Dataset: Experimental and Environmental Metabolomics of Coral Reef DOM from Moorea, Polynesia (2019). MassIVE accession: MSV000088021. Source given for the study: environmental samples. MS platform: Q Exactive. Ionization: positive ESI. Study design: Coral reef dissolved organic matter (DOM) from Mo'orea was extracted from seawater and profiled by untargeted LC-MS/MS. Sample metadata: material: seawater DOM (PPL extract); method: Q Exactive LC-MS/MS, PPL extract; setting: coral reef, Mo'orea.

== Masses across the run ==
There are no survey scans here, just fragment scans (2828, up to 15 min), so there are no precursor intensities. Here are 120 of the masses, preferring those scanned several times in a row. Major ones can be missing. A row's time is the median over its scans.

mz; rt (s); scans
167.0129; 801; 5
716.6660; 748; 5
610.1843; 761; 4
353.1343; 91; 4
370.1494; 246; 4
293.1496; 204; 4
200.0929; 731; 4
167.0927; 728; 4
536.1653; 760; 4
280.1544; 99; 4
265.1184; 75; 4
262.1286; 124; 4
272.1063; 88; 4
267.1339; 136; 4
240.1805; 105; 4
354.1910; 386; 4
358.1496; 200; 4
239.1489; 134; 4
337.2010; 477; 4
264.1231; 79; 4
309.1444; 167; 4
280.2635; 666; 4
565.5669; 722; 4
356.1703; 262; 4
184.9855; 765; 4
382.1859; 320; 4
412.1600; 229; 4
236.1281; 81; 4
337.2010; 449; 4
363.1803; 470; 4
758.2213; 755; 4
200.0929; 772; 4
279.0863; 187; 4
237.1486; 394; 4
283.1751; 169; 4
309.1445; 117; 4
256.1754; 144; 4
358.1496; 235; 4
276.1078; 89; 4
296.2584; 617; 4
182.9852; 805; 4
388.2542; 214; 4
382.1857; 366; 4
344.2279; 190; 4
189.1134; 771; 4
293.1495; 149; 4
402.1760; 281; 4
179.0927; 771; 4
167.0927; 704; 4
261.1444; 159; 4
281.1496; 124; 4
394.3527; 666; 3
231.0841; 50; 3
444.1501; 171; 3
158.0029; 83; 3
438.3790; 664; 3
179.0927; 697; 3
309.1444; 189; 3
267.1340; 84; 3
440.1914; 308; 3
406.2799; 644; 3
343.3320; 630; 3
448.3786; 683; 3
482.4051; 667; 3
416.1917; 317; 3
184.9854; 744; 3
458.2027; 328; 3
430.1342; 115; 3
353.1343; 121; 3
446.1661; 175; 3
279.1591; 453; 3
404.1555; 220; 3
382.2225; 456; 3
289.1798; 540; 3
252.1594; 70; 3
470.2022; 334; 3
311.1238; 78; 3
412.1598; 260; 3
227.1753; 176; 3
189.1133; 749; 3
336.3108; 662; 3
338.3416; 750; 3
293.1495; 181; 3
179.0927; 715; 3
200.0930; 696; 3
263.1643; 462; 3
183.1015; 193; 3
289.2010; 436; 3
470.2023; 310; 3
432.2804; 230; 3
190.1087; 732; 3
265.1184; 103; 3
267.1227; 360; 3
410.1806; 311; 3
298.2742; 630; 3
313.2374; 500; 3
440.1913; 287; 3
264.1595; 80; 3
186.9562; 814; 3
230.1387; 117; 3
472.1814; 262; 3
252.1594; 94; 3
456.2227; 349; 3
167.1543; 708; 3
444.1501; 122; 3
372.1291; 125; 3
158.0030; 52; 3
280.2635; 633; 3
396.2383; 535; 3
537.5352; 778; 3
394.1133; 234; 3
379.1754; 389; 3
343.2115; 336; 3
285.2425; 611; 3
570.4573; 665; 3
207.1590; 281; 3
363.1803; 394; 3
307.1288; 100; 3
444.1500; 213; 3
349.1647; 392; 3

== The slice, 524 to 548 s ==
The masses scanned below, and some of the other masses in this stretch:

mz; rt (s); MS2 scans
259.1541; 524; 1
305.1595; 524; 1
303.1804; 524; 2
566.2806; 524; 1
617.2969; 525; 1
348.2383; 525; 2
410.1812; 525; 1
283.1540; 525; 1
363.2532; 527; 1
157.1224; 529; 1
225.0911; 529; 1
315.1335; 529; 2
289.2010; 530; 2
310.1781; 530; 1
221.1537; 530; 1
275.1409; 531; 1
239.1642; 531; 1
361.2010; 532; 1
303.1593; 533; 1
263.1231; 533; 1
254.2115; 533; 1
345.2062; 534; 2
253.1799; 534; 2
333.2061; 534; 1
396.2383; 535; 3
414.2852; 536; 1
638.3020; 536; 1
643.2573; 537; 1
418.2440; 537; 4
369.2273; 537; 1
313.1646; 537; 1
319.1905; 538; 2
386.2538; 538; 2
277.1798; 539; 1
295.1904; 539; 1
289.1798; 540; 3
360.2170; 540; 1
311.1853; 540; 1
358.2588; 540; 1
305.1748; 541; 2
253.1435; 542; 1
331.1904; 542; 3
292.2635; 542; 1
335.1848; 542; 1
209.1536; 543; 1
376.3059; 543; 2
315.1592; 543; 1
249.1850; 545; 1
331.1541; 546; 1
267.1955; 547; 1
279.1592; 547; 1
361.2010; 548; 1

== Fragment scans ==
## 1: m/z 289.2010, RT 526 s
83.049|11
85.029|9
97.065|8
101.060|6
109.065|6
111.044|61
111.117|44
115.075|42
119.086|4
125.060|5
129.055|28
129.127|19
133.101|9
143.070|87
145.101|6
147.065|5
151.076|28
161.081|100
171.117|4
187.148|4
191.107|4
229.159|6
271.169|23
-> Fragments: 161.081 C7H13O4+, 151.076 C9H11O2+, 143.070 C7H11O3+, 115.075 C6H11O2+, 111.117 C8H15+, 111.044 C6H7O2+. Likely formula C15H28O5 ([M+H]+, ion C15H29O5+). (p = 0.98)

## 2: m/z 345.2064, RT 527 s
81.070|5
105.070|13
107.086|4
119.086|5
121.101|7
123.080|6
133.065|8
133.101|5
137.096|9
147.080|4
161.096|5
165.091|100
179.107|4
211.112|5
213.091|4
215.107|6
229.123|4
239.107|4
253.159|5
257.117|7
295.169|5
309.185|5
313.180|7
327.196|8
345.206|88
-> Composition C21H29O4+; not identified further. (p = 1.00)

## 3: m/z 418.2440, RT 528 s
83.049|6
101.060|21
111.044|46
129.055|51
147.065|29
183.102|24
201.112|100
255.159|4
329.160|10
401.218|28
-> Peaks explained: 201.112 C10H17O4+, 129.055 C6H9O3+. Composition C20H36NO8+; not identified further. (p = 1.00)

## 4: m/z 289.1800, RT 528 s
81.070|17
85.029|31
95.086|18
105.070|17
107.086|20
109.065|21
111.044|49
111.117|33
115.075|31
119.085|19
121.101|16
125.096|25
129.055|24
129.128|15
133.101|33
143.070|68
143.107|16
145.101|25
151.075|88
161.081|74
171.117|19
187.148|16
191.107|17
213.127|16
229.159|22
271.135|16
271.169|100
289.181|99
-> Assigned ions: 271.169 C18H23O2+, 151.075 C9H11O2+. Composition C18H25O3+; not identified further. (p = 0.99)

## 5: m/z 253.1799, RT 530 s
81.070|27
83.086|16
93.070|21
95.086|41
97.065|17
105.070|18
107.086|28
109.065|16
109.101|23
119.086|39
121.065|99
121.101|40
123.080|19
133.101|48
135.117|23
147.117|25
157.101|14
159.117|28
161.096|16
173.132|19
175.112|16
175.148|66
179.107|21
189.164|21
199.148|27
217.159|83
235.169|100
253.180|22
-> Likely formula C15H24O3 ([M+H]+, ion C15H25O3+). (p = 0.87).
Ranked candidates for C15H24O3 [M+H]+: 7-methylidene-10-oxo-4-propan-2-ylundec-5-enoic acid, C=C(C=CC(CCC(=O)O)C(C)C)CCC(C)=O: 19% | none of these: 81%

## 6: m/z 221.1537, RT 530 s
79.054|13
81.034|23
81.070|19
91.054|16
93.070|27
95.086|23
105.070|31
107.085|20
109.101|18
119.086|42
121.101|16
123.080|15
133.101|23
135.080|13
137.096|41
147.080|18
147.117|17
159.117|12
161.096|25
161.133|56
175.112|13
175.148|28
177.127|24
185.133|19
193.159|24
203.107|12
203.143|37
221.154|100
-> Assigned product ions: 161.133 C12H17+, 137.096 C9H13O+, 119.086 C9H11+. Composition C14H21O2+; not identified further. (p = 1.00)

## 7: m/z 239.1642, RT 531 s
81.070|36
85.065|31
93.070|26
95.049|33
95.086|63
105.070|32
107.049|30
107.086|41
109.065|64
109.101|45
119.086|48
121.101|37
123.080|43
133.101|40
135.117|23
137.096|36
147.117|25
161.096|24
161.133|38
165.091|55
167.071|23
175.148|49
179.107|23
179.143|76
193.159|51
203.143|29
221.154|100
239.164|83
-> Peaks explained: 221.154 C14H21O2+, 193.159 C13H21O+, 179.143 C12H19O+, 165.091 C10H13O2+, 109.065 C7H9O+, 95.086 C7H11+. Composition C14H23O3+; not identified further. (p = 0.99)

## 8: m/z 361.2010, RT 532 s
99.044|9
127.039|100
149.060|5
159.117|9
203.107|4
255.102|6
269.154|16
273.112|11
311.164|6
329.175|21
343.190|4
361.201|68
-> Composition C21H29O5+; not identified further. (p = 0.98)

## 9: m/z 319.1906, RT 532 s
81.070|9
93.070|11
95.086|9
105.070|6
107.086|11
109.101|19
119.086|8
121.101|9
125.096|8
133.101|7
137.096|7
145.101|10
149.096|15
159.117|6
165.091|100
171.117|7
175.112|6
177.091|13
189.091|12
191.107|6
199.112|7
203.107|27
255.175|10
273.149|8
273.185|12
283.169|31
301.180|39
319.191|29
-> Fragment formulas: 301.180 C19H25O3+, 283.169 C19H23O2+, 203.107 C13H15O2+, 165.091 C10H13O2+, 149.096 C10H13O+, 109.101 C8H13+. Likely formula C19H26O4 ([M+H]+, ion C19H27O4+). (p = 0.83).
Ranked candidates for C19H26O4 [M+H]+: Cc1c(C)c2c(c(C)c1O)C=CC(C)(CCCC(C)C(=O)O)O2 (in silico): 12% | none of these: 88%

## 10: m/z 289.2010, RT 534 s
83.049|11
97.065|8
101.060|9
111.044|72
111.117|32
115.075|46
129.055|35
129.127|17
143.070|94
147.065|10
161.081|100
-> Assigned ions: 161.081 C7H13O4+, 143.070 C7H11O3+, 115.075 C6H11O2+, 111.044 C6H7O2+. Likely formula C15H28O5 ([M+H]+, ion C15H29O5+). (p = 0.99).
Ranked candidates for C15H28O5 [M+H]+: O=C(O)CCCCCC(=O)OCCCCCCCCO (in silico): 9% | COC(=O)CCCCC(=O)OCCCCCCCCO (in silico): 6% | none of these: 85%

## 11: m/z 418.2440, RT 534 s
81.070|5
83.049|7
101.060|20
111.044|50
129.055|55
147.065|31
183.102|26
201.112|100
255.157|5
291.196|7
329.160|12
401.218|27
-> Peaks explained: 201.112 C10H17O4+, 147.065 C6H11O4+, 129.055 C6H9O3+, 111.044 C6H7O2+. Composition C20H36NO8+; not identified further. (p = 1.00)

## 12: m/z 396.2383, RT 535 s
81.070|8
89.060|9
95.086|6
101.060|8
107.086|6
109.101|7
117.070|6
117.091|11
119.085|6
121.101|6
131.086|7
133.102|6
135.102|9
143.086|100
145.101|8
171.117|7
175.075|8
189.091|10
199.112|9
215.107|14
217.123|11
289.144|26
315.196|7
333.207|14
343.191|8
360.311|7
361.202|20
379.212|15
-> Likely formula C21H30O6 ([M+NH4]+, ion C21H34NO6+). (p = 0.94)

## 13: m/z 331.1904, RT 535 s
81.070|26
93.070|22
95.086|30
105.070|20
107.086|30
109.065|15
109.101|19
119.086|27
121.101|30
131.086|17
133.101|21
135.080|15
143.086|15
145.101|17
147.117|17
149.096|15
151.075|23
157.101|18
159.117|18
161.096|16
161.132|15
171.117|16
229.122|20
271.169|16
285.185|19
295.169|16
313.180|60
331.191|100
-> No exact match. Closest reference: 7-hydroxy-1,4a-dimethyl-9-oxo-7-propan-2-yl-2,3,4,4b,5,6,10,10a-octahydrophenanthrene-1-carboxylic acid, CC(C)C1(O)C=C2C(=O)CC3C(C)(C(=O)O)CCCC3(C)C2CC1 ([M+H-H2O]+ 317.2111), shifted by +13.9793 (+O -H2). Ion formula C20H27O4+. The formula is firmer than the structure.

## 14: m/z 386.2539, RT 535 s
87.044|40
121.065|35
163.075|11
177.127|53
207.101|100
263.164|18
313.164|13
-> Fragments: 207.101 C12H15O3+, 177.127 C12H17O+, 87.044 C4H7O2+. Composition C20H36NO6+; not identified further. (p = 1.00) Likely class: Benzene and substituted derivatives.

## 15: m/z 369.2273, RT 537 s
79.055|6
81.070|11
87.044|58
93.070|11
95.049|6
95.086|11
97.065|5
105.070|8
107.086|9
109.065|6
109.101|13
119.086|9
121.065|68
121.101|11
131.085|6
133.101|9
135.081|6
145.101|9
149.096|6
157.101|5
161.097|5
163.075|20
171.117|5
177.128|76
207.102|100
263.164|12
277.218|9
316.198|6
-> Tentatively Cc1cc(CCC(=O)OCCOCCOCCO)cc(C(C)(C)C)c1O (C20H32O6, [M+H]+). (p = 0.68).
Ranked candidates for C20H32O6 [M+H]+: Cc1cc(CCC(=O)OCCOCCOCCO)cc(C(C)(C)C)c1O: 68% | none of these: 32%

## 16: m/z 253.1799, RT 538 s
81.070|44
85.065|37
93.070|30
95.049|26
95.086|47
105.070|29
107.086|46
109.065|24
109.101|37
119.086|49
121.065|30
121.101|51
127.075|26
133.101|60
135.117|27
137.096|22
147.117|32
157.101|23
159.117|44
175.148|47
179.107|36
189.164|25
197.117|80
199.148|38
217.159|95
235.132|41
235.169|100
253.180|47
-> Fragment formulas: 235.169 C15H23O2+, 217.159 C15H21O+, 197.117 C11H17O3+, 133.101 C10H13+, 121.101 C9H13+, 119.086 C9H11+. Likely formula C15H24O3 ([M+H]+, ion C15H25O3+). (p = 0.92).
Ranked candidates for C15H24O3 [M+H]+: 7-methylidene-10-oxo-4-propan-2-ylundec-5-enoic acid, C=C(C=CC(CCC(=O)O)C(C)C)CCC(C)=O: 15% | tricinonoic acid, C=C(C=CC(CCC(C)=O)C(C)C)CCC(=O)O: 12% | CC1C=CC2CC(C)(O)CCC2C1CCC(=O)O: 4% | none of these: 69%

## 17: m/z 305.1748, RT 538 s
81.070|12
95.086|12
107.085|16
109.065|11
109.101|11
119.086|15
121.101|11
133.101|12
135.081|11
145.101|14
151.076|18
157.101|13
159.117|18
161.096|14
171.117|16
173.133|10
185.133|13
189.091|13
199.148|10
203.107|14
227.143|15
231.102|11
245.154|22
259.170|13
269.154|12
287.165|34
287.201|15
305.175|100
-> Composition C18H25O4+; not identified further. (p = 1.00)

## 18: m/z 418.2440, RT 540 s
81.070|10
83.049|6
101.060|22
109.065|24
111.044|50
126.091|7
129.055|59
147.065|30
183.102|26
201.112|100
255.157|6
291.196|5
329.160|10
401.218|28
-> Composition C20H36NO8+; not identified further. (p = 1.00)

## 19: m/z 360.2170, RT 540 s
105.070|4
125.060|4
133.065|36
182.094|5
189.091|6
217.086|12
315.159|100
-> Composition C21H30NO4+; not identified further. (p = 0.96)

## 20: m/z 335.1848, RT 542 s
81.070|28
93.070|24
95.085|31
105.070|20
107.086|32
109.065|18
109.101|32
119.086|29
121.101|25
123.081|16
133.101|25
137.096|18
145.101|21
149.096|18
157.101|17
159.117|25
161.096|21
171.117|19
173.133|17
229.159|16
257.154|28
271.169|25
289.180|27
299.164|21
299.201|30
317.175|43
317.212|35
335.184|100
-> Assigned ions: 317.175 C19H25O4+, 109.101 C8H13+. Composition C19H27O5+; not identified further. (p = 1.00)

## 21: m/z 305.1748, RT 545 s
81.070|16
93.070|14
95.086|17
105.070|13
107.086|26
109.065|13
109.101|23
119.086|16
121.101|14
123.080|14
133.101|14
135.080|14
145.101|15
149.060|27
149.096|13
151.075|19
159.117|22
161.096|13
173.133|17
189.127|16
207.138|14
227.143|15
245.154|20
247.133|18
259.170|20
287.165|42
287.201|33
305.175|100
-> Composition C18H25O4+; not identified further. (p = 1.00)

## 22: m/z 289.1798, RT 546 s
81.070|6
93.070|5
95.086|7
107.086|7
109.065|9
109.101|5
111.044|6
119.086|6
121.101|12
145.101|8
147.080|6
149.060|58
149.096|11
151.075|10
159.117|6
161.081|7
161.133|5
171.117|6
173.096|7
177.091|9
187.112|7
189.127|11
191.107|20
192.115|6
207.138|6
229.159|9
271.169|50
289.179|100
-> Assigned ions: 271.169 C18H23O2+, 191.107 C12H15O2+, 149.060 C9H9O2+. Composition C18H25O3+; not identified further. (p = 1.00)

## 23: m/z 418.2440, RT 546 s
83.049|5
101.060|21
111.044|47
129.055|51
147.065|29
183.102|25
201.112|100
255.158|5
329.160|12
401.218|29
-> Fragments: 401.218 C20H33O8+, 201.112 C10H17O4+, 183.102 C10H15O3+, 147.065 C6H11O4+, 129.055 C6H9O3+, 111.044 C6H7O2+. Composition C20H36NO8+; not identified further. (p = 1.00)

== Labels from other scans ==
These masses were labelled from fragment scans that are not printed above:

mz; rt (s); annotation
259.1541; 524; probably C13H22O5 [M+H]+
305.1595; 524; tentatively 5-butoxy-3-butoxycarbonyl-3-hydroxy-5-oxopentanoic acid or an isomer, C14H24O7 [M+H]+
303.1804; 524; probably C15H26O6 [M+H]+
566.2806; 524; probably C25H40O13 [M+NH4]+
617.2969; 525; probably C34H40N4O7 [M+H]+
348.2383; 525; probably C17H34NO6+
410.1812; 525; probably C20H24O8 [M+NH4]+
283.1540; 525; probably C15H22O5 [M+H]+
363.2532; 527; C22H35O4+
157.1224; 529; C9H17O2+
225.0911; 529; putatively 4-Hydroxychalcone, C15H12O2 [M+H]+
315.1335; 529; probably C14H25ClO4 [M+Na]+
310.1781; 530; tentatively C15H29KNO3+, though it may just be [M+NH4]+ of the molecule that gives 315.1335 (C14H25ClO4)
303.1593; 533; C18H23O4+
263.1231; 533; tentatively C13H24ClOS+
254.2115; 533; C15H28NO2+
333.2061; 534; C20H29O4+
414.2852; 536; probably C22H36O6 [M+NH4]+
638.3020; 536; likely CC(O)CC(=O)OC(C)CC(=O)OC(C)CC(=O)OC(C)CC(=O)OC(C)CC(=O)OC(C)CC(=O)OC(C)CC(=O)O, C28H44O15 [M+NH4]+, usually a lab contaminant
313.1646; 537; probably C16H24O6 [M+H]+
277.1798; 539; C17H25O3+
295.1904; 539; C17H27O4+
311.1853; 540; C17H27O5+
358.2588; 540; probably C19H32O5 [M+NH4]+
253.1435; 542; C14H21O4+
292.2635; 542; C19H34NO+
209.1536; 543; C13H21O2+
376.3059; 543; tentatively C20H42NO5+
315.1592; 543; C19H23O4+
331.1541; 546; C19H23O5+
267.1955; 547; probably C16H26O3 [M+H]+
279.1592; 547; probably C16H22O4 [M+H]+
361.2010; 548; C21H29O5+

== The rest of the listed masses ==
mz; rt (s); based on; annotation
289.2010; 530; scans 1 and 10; probably C15H28O5 [M+H]+
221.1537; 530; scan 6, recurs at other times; C14H21O2+ (perhaps background, or a peak's tail)
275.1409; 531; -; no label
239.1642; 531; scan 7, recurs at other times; C14H23O3+ (perhaps background, or a peak's tail)
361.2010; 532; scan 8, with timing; probably [M+H-H2O]+ of the molecule that gives 396.2383 (C21H30O6)
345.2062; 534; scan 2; C21H29O4+
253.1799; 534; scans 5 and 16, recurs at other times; probably C15H24O3 [M+H]+ (perhaps background, or a peak's tail)
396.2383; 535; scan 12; probably C21H30O6 [M+NH4]+
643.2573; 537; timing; probably [M+Na]+ of the molecule that gives 638.3020 (C28H44O15), usually a lab contaminant
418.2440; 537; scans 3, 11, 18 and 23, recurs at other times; C20H36NO8+ (perhaps background, or a peak's tail)
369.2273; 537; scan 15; tentatively Cc1cc(CCC(=O)OCCOCCOCCO)cc(C(C)(C)C)c1O, C20H32O6 [M+H]+, usually a lab contaminant
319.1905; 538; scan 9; probably C19H26O4 [M+H]+
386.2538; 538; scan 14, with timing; probably [M+NH4]+ of the molecule that gives 369.2273 (tentatively Cc1cc(CCC(=O)OCCOCCOCCO)cc(C(C)(C)C)c1O), usually a lab contaminant
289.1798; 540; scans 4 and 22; C18H25O3+
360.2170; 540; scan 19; C21H30NO4+
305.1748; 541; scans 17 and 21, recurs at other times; C18H25O4+ (perhaps background, or a peak's tail)
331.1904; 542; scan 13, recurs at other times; C20H27O4+ (perhaps background, or a peak's tail)
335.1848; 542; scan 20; C19H27O5+
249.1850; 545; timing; probably [M+H-H2O]+ of the molecule that gives 267.1955 (C16H26O3)

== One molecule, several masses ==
- At 535 s, 2 masses probably come from one molecule, C21H30O6: 396.2383 [M+NH4]+ and 361.2010 [M+H-H2O]+.
- At 536 s, 2 masses probably come from one molecule, likely CC(O)CC(=O)OC(C)CC(=O)OC(C)CC(=O)OC(C)CC(=O)OC(C)CC(=O)OC(C)CC(=O)OC(C)CC(=O)O (C28H44O15), usually a lab contaminant: 638.3020 [M+NH4]+ and 643.2573 [M+Na]+.
- At 537 s, 2 masses probably come from one molecule, tentatively Cc1cc(CCC(=O)OCCOCCOCCO)cc(C(C)(C)C)c1O (C20H32O6), usually a lab contaminant: 369.2273 [M+H]+ and 386.2538 [M+NH4]+.
- At 547 s, 2 masses probably come from one molecule, C16H26O3: 267.1955 [M+H]+ and 249.1850 [M+H-H2O]+.